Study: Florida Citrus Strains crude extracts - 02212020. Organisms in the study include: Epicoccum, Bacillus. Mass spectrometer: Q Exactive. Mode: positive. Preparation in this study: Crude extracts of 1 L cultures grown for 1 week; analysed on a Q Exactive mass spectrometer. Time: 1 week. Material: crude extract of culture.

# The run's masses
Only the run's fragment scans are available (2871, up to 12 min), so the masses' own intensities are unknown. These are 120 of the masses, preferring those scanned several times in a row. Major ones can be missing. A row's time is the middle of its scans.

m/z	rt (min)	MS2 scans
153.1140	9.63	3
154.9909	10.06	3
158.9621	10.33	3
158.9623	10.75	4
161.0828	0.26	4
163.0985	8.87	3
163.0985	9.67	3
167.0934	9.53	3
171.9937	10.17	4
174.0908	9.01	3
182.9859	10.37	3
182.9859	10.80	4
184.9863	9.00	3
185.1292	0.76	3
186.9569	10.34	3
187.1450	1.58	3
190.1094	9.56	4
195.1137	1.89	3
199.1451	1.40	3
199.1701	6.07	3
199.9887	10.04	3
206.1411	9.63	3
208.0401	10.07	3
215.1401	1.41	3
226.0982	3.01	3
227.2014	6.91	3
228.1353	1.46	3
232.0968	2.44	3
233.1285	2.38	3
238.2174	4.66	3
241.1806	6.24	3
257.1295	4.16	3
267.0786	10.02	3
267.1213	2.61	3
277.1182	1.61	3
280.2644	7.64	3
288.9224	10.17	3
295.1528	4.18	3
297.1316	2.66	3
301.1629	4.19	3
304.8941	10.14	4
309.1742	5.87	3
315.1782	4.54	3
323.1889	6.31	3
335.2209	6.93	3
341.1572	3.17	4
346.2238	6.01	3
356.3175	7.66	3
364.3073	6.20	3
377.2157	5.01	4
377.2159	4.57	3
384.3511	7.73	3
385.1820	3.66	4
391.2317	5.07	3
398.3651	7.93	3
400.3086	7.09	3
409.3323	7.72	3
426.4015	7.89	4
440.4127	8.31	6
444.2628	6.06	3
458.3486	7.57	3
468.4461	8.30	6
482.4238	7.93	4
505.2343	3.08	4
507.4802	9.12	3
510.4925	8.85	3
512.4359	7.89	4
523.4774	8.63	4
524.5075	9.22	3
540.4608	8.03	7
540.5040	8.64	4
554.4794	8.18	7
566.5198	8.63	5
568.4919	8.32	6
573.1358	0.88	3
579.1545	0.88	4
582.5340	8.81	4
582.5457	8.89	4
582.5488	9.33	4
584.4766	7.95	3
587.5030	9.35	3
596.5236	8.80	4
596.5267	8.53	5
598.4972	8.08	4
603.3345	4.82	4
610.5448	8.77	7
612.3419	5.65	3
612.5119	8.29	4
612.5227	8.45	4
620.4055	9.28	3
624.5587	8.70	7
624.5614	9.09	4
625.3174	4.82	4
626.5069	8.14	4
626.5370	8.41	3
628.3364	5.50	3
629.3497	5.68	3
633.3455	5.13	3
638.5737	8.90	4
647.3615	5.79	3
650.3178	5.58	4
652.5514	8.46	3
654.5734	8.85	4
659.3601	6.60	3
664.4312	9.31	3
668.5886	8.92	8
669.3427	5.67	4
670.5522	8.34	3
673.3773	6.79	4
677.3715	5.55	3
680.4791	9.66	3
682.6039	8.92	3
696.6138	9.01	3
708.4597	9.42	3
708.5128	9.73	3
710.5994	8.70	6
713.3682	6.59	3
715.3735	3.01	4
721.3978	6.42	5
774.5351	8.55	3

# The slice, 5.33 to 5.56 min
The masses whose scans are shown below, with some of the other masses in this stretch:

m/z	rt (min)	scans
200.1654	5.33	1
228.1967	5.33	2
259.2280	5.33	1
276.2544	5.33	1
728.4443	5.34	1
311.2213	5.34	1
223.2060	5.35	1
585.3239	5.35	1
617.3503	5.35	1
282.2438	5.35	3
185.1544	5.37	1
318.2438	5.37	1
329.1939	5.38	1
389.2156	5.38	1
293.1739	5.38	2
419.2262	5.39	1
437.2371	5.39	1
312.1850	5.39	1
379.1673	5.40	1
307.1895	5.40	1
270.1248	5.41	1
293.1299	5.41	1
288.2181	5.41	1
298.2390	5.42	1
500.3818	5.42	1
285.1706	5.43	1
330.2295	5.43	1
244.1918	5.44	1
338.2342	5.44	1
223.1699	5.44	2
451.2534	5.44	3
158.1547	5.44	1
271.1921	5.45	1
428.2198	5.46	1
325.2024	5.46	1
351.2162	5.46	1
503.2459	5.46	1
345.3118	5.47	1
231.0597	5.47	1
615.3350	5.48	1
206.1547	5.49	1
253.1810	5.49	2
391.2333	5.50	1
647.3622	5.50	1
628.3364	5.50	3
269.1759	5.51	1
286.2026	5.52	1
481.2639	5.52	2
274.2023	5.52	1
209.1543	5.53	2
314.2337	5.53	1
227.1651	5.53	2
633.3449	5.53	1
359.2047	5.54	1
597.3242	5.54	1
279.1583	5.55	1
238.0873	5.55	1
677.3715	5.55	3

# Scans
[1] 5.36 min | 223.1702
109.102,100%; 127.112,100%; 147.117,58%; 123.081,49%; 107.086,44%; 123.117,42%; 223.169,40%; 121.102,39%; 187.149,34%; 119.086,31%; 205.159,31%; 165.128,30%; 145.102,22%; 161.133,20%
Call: C14H23O2+; most likely C14H22O2 as [M+H]+. No structure assigned.
Annotated peaks: 107.086 C8H11+; 109.102 C8H13+; 119.086 C9H11+; 121.102 C9H13+; 123.081 C8H11O+; 123.117 C9H15+; 127.112 C8H15O+ loss of C6H8O; 145.102 C11H13+; 147.117 C11H15+ loss of C3H8O2; 161.133 C12H17+ loss of C2H6O2; 165.128 C11H17O+ loss of C3H6O; 187.149 C14H19+ loss of 2 H2O; 205.159 C14H21O+ loss of H2O; 223.169 C14H23O2+ precursor

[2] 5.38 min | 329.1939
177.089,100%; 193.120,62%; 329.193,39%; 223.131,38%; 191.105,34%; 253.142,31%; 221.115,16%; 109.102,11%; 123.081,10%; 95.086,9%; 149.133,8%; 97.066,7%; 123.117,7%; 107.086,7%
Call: Tentative composition C13H25N6O4+. This spectrum alone may not be enough to confirm it.
Annotated peaks: 95.086 C7H11+; 97.066 C6H9O+; 107.086 C8H11+; 109.102 C8H13+; 123.081 C8H11O+; 123.117 C9H15+; 177.089 C7H9N6+; 193.120 C8H13N6+; 223.131 C9H15N6O+; 253.142 C10H17N6O2+ loss of C3H8O2; 329.193 C13H25N6O4+ precursor
Possible structures for C13H24N6O4 [M+H]+ (probability): H-Gly-Pro-Arg-OH, NCC(=O)N1CCCC1C(=O)NC(CCCN=C(N)N)C(=O)O 0.35; other 0.65

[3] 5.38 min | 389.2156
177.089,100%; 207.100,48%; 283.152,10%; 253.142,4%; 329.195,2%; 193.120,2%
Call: C15H29N6O6+; most likely C15H28N6O6 as [M+H]+. No structure assigned.
Annotated peaks: 177.089 C7H9N6+; 207.100 C8H11N6O+; 283.152 C11H19N6O3+
Possible structures for C15H28N6O6 [M+H]+ (probability): COCN(COC)c1nc(N(COC)COC)nc(N2COC(C)OC2)n1 0.10; COCN(COC)c1nc(N(COC)COC)nc(N(COC)C(C)=O)n1 (in silico) 0.03; other 0.87

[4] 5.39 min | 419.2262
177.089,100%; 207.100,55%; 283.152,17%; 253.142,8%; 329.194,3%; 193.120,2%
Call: [M+H]+ of C16H30N6O7; best candidate, uncertain: COCN(COC)c1nc(N(COC)COC)nc(N(COC)COC(C)=O)n1. Likely class: Organonitrogen compounds.
Annotated peaks: 177.089 C7H9N6+; 207.100 C8H11N6O+
Possible structures for C16H30N6O7 [M+H]+ (probability): COCN(COC)c1nc(N(COC)COC)nc(N(COC)COC(C)=O)n1 0.50; other 0.50

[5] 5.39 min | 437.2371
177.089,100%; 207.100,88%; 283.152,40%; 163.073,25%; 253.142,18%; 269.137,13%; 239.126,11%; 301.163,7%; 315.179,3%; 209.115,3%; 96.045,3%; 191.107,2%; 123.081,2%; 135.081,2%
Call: Tentative composition C16H33N6O8+. Another ion of the same compound would help confirm this.
Annotated peaks: 163.073 C6H7N6+; 177.089 C7H9N6+; 207.100 C8H11N6O+; 253.142 C9H21N2O6+; 269.137 C9H21N2O7+; 283.152 C10H23N2O7+

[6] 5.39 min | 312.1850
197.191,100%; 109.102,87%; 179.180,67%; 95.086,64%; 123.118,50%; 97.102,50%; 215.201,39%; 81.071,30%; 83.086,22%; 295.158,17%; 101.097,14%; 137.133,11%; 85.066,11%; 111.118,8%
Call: Losses from the precursor: NH3 to 295.158. Small ions: 137.133 C10H17+, 123.118 C9H15+, 111.118 C8H15+, 109.102 C8H13+, 101.097 C6H13O+, 97.102 C7H13+, 95.086 C7H11+, 85.066 C5H9O+, 83.086 C6H11+, 81.071 C6H9+. Tentative formulas, best first: C13H30NO5S+, score 0.33; C16H27ClN3O+, score 0.08.

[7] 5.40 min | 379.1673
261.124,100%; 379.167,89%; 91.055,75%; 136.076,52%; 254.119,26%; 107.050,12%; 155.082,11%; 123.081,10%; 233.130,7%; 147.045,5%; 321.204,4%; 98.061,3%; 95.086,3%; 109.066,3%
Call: Small ions: 155.082 C7H11N2O2+, 136.076 C8H10NO+, 123.081 C8H11O+, 107.050 C7H7O+, 91.055 C7H7+. Commonly read as 136.076 (tyrosine immonium), 91.055 (benzyl or tropylium), though other structures fit. Tentative formulas, best first: C22H23N2O4+, score 0.44.

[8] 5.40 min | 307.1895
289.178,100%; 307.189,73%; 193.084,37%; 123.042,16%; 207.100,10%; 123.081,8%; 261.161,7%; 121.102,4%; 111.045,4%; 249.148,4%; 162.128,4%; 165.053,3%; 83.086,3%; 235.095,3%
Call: Tentative composition C16H28NaO4+.
Annotated peaks: 121.102 C9H13+; 123.042 C5H8NaO2+; 123.081 C8H11O+; 193.084 C9H14NaO3+; 207.100 C10H16NaO3+; 289.178 C16H26NaO3+ loss of H2O; 307.189 C16H28NaO4+ precursor

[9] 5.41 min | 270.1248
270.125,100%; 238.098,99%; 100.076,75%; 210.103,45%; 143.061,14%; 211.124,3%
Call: C15H16N3O2+; most likely C15H15N3O2 as [M+H]+. No structure assigned.
Annotated peaks: 100.076 C5H10NO+; 143.061 C9H7N2+; 210.103 C13H12N3+ loss of C2H4O2; 238.098 C14H12N3O+ loss of CH4O; 270.125 C15H16N3O2+ precursor

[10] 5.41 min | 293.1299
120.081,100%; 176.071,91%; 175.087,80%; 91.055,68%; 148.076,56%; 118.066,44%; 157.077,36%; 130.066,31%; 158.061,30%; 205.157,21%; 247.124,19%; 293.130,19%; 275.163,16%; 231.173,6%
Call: C18H17N2O2+; most likely C18H16N2O2 as [M+H]+. No structure assigned.
Annotated peaks: 91.055 C7H7+; 118.066 C8H8N+; 120.081 C8H10N+; 130.066 C9H8N+; 148.076 C9H10NO+; 157.077 C10H9N2+; 158.061 C10H8NO+; 175.087 C10H11N2O+; 176.071 C10H10NO2+; 247.124 C17H15N2+ loss of CH2O2; 293.130 C18H17N2O2+ precursor

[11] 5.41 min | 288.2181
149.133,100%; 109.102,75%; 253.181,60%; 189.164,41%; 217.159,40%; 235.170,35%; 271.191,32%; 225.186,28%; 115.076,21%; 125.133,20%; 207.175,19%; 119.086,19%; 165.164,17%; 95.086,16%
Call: C15H30NO4+; most likely C15H26O4 as [M+NH4]+. No structure assigned.
Annotated peaks: 95.086 C7H11+; 109.102 C8H13+; 115.076 C6H11O2+; 119.086 C9H11+; 125.133 C9H17+; 149.133 C11H17+; 165.164 C12H21+; 189.164 C14H21+; 207.175 C14H23O+; 217.159 C15H21O+; 225.186 C14H25O2+ loss of CH5NO2; 235.170 C15H23O2+ loss of 2 H2O + NH3; 253.181 C15H25O3+ loss of H2O + NH3; 271.191 C15H27O4+ loss of NH3

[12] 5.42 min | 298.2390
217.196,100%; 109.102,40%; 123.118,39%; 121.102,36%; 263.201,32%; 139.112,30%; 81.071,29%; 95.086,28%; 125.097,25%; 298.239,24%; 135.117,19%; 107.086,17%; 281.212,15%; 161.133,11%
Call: Ion formula C17H32NO3+; adduct and structure open.
Annotated peaks: 81.071 C6H9+; 95.086 C7H11+; 107.086 C8H11+; 109.102 C8H13+; 121.102 C9H13+; 123.118 C9H15+; 125.097 C8H13O+; 135.117 C10H15+; 139.112 C9H15O+; 161.133 C12H17+; 217.196 C16H25+; 263.201 C17H27O2+ loss of H2O + NH3; 281.212 C17H29O3+ loss of NH3; 298.239 C17H32NO3+ precursor

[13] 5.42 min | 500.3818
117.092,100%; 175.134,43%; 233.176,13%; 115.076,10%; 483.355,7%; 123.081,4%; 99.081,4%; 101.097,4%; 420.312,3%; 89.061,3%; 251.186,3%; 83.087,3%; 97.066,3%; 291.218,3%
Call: Likely PPG (8), CC(O)COC(C)COC(C)COC(C)COC(C)COC(C)COC(C)COC(C)CO (C24H50O9, [M+NH4]+). Likely class: Organooxygen compounds.
Annotated peaks: 115.076 C6H11O2+; 117.092 C6H13O2+; 175.134 C9H19O3+; 233.176 C12H25O4+; 483.355 C24H51O9+ loss of NH3
Possible structures for C24H50O9 [M+NH4]+ (probability): PPG (8), CC(O)COC(C)COC(C)COC(C)COC(C)COC(C)COC(C)COC(C)CO 0.76; OCCCOCCCOCCCOCCCOCCCOCCCOCCCOCCCO 0.05; CC(O)COC(C)COC(C)COC(C)COCC(C)OCC(C)OCC(C)OCC(C)O 0.04; other 0.15

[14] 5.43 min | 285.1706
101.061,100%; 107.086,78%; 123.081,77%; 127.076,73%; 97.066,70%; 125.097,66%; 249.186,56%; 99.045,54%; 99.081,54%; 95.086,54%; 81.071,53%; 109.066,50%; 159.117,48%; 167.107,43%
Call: Tentative formulas, best first: C15H25O5+, score 0.74. Top candidate: [M+H]+ of C15H24O5. Assuming C15H25O5+: fragment formulas: 167.107 C10H15O2+, 159.117 C12H15+, 127.076 C7H11O2+, 125.097 C8H13O+, 123.081 C8H11O+, 109.066 C7H9O+, 107.086 C8H11+, 101.061 C5H9O2+, 99.081 C6H11O+, 99.045 C5H7O2+, 97.066 C6H9O+, 95.086 C7H11+, 81.071 C6H9+. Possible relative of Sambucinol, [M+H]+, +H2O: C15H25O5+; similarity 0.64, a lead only.

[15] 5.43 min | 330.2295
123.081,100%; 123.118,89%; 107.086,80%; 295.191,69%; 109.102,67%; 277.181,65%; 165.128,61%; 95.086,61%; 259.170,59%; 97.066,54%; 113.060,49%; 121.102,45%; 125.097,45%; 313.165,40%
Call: C17H32NO5+; most likely C17H28O5 as [M+NH4]+. No structure assigned.
Annotated peaks: 95.086 C7H11+; 97.066 C6H9O+; 107.086 C8H11+; 109.102 C8H13+; 113.060 C6H9O2+; 121.102 C9H13+; 123.081 C8H11O+; 123.118 C9H15+; 125.097 C8H13O+; 165.128 C11H17O+; 259.170 C17H23O2+; 277.181 C17H25O3+ loss of 2 H2O + NH3; 295.191 C17H27O4+ loss of H2O + NH3

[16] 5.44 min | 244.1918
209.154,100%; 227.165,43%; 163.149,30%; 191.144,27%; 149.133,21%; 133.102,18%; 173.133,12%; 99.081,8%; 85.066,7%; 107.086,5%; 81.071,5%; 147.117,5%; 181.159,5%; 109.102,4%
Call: Ion formula C13H26NO3+; adduct and structure open.
Annotated peaks: 81.071 C6H9+; 85.066 C5H9O+; 99.081 C6H11O+; 107.086 C8H11+; 109.102 C8H13+; 133.102 C10H13+; 147.117 C11H15+; 149.133 C11H17+; 163.149 C12H19+; 173.133 C13H17+; 181.159 C12H21O+ loss of CH5NO2; 191.144 C13H19O+ loss of 2 H2O + NH3; 209.154 C13H21O2+ loss of H2O + NH3; 227.165 C13H23O3+ loss of NH3

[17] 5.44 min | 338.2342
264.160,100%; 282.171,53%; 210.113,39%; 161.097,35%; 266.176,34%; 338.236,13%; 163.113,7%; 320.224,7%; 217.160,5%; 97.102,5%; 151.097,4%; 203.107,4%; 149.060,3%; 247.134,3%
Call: C19H32NO4+; most likely C19H31NO4 as [M+H]+. No structure assigned.
Annotated peaks: 97.102 C7H13+; 161.097 C11H13O+; 163.113 C11H15O+; 210.113 C11H16NO3+; 217.160 C15H21O+; 264.160 C15H22NO3+ loss of C4H10O; 266.176 C15H24NO3+ loss of C4H8O; 282.171 C15H24NO4+ loss of C4H8; 320.224 C19H30NO3+ loss of H2O; 338.236 C19H32NO4+ precursor

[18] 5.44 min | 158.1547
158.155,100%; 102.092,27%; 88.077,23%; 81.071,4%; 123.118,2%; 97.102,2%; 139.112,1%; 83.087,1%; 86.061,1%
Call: C9H20NO+; most likely C9H19NO as [M+H]+. No structure assigned.
Annotated peaks: 81.071 C6H9+; 83.087 C6H11+ loss of C3H9NO; 88.077 C4H10NO+ loss of C5H10; 97.102 C7H13+ loss of C2H7NO; 102.092 C5H12NO+ loss of C4H8; 123.118 C9H15+ loss of H2O + NH3; 158.155 C9H20NO+ precursor

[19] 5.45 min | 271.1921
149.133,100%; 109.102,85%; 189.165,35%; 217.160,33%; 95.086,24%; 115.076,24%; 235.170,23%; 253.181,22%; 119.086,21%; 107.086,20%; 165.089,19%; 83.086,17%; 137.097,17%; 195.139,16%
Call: Elutes with scan 11, and the two masses fit one molecule, C15H26O4, as [M+NH4]+ there and [M+H]+ here. That would make the ion C15H27O4+.
Annotated peaks: 83.086 C6H11+; 95.086 C7H11+; 107.086 C8H11+; 109.102 C8H13+; 115.076 C6H11O2+; 119.086 C9H11+; 137.097 C9H13O+; 149.133 C11H17+; 189.165 C14H21+; 195.139 C12H19O2+ loss of C3H8O2; 217.160 C15H21O+ loss of 3 H2O; 235.170 C15H23O2+ loss of 2 H2O; 253.181 C15H25O3+ loss of H2O

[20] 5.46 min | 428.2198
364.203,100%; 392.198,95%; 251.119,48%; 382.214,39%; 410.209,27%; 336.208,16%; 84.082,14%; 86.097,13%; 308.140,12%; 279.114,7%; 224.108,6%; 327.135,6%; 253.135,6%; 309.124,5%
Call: C23H30N3O5+; most likely C23H29N3O5 as [M+H]+. No structure assigned.
Annotated peaks: 84.082 C5H10N+; 86.097 C5H12N+; 224.108 C15H14NO+; 251.119 C16H15N2O+; 253.135 C16H17N2O+; 279.114 C17H15N2O2+; 308.140 C18H18N3O2+; 309.124 C18H17N2O3+; 327.135 C18H19N2O4+; 336.208 C21H26N3O+ loss of C2H4O4; 364.203 C22H26N3O2+ loss of CH2O2 + H2O; 382.214 C22H28N3O3+ loss of CH2O2; 392.198 C23H26N3O3+ loss of 2 H2O; 410.209 C23H28N3O4+ loss of H2O

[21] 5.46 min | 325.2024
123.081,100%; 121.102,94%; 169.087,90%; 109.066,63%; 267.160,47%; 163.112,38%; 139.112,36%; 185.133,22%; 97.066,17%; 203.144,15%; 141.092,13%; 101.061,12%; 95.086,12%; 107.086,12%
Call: Ion formula C18H29O5+; adduct and structure open.
Annotated peaks: 95.086 C7H11+; 97.066 C6H9O+; 101.061 C5H9O2+; 107.086 C8H11+; 109.066 C7H9O+; 121.102 C9H13+; 123.081 C8H11O+; 139.112 C9H15O+; 141.092 C8H13O2+; 163.112 C11H15O+; 169.087 C9H13O3+; 203.144 C14H19O+; 267.160 C15H23O4+ loss of C3H6O

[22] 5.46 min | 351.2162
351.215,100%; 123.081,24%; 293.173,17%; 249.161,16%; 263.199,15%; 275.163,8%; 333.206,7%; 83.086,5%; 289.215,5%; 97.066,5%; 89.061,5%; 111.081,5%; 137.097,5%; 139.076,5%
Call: Losses from the precursor: H2O to 333.206. Small ions: 137.097 C9H13O+, 123.081 C8H11O+, 111.081 C7H11O+, 97.066 C6H9O+, 89.061 C4H9O2+, 83.086 C6H11+. Commonly read as 89.061 (polyethylene glycol unit), though other structures fit.

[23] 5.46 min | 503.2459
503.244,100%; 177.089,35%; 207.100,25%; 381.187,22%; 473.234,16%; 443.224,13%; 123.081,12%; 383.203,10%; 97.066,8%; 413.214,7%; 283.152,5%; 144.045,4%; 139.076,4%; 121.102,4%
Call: Losses from the precursor: C2H4O2 to 443.224. Small ions: 123.081 C8H11O+, 121.102 C9H13+, 97.066 C6H9O+.

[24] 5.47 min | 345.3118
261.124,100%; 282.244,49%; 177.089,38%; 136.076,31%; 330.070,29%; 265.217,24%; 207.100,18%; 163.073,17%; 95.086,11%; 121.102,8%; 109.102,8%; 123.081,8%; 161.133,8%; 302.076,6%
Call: Small ions: 136.076 C8H10NO+, 123.081 C8H11O+, 121.102 C9H13+, 109.102 C8H13+, 95.086 C7H11+. Commonly read as 136.076 (tyrosine immonium), though other structures fit.

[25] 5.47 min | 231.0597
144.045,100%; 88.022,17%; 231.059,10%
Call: [M+H]+ of C12H10N2OS; best candidate, uncertain: 3-(4,5-dihydro-1,3-thiazole-2-carbonyl)-1H-indole, O=C(C1=NCCS1)c1c[nH]c2ccccc12. Likely class: Indoles and derivatives.
Annotated peaks: 88.022 C3H6NS+; 144.045 C9H6NO+ loss of C3H5NS; 231.059 C12H11N2OS+ precursor
Possible structures for C12H10N2OS [M+H]+ (probability): 3-(4,5-dihydro-1,3-thiazole-2-carbonyl)-1H-indole, O=C(C1=NCCS1)c1c[nH]c2ccccc12 0.56; other 0.44

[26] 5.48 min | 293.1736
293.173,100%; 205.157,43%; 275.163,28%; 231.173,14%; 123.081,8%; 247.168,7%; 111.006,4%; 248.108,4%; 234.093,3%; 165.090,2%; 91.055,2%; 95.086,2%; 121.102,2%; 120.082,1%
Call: Appears at about the same time as scan 11, and the two masses fit one molecule, C15H26O4, as [M+NH4]+ there and [M+Na]+ here. The ion is then C15H26NaO4+.
Annotated peaks: 111.006 C3H4NaO3+; 123.081 C8H11O+; 205.157 C12H22NaO+ loss of C3H4O3; 231.173 C14H24NaO+ loss of CH2O3; 247.168 C14H24NaO2+ loss of CH2O2; 275.163 C15H24NaO3+ loss of H2O; 293.173 C15H26NaO4+ precursor

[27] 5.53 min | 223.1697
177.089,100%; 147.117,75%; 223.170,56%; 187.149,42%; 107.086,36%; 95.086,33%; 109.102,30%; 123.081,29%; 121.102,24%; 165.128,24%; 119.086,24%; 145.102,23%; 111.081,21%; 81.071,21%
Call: Ion formula C14H23O2+; adduct and structure open.
Annotated peaks: 81.071 C6H9+; 95.086 C7H11+; 107.086 C8H11+; 109.102 C8H13+; 111.081 C7H11O+; 119.086 C9H11+; 121.102 C9H13+; 123.081 C8H11O+; 145.102 C11H13+; 147.117 C11H15+ loss of C3H8O2; 165.128 C11H17O+ loss of C3H6O; 187.149 C14H19+ loss of 2 H2O; 223.170 C14H23O2+ precursor

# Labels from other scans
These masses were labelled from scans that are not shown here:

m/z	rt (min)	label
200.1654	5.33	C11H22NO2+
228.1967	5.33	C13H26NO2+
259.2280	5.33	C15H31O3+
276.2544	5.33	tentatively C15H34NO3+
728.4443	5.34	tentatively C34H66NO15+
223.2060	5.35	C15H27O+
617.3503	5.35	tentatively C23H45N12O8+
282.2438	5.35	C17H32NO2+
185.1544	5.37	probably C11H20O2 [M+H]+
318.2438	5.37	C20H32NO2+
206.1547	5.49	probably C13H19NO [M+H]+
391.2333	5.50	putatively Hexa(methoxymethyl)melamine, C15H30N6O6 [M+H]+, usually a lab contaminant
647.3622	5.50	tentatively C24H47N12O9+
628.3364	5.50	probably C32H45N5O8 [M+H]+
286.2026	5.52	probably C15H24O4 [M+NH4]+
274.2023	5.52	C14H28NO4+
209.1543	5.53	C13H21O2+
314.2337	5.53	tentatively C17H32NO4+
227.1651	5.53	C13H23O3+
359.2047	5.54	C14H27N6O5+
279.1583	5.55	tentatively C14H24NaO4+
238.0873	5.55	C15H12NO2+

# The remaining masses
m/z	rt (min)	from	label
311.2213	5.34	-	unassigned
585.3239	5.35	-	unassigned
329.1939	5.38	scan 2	tentatively C13H25N6O4+
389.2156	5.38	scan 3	probably C15H28N6O6 [M+H]+
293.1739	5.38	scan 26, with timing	probably [M+Na]+ of the molecule that gives 288.2181 (C15H26O4)
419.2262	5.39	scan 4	tentatively COCN(COC)c1nc(N(COC)COC)nc(N(COC)COC(C)=O)n1, C16H30N6O7 [M+H]+
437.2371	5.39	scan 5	tentatively C16H33N6O8+
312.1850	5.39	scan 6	unassigned
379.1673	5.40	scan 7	unassigned
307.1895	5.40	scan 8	tentatively C16H28NaO4+
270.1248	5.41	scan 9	probably C15H15N3O2 [M+H]+
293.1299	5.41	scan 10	probably C18H16N2O2 [M+H]+
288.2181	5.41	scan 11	probably C15H26O4 [M+NH4]+
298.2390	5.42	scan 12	C17H32NO3+
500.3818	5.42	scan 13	likely PPG (8), C24H50O9 [M+NH4]+, usually a lab contaminant
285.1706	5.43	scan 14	unassigned
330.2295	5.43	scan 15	probably C17H28O5 [M+NH4]+
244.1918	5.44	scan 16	C13H26NO3+
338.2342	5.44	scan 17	probably C19H31NO4 [M+H]+
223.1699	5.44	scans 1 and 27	probably C14H22O2 [M+H]+
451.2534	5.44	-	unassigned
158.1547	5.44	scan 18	probably C9H19NO [M+H]+
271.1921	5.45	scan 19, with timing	probably [M+H]+ of the molecule that gives 288.2181 (C15H26O4)
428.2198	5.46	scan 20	probably C23H29N3O5 [M+H]+
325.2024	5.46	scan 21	C18H29O5+
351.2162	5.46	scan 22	unassigned
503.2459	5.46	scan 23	unassigned
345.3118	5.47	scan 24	unassigned
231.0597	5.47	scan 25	tentatively 3-(4,5-dihydro-1,3-thiazole-2-carbonyl)-1H-indole, C12H10N2OS [M+H]+
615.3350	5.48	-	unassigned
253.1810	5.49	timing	probably [M+H-H2O]+ of the molecule that gives 288.2181 (C15H26O4)
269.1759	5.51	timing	probably [M+H]+ of the molecule that gives 286.2026 (C15H24O4)
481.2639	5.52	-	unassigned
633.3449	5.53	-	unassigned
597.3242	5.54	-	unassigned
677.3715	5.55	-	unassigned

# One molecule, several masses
- At 5.41 min, 4 masses probably come from one molecule, C15H26O4: 288.2181 [M+NH4]+, 271.1921 [M+H]+, 293.1739 [M+Na]+ and 253.1810 [M+H-H2O]+.
- At 5.52 min, 2 masses probably come from one molecule, C15H24O4: 286.2026 [M+NH4]+ and 269.1759 [M+H]+.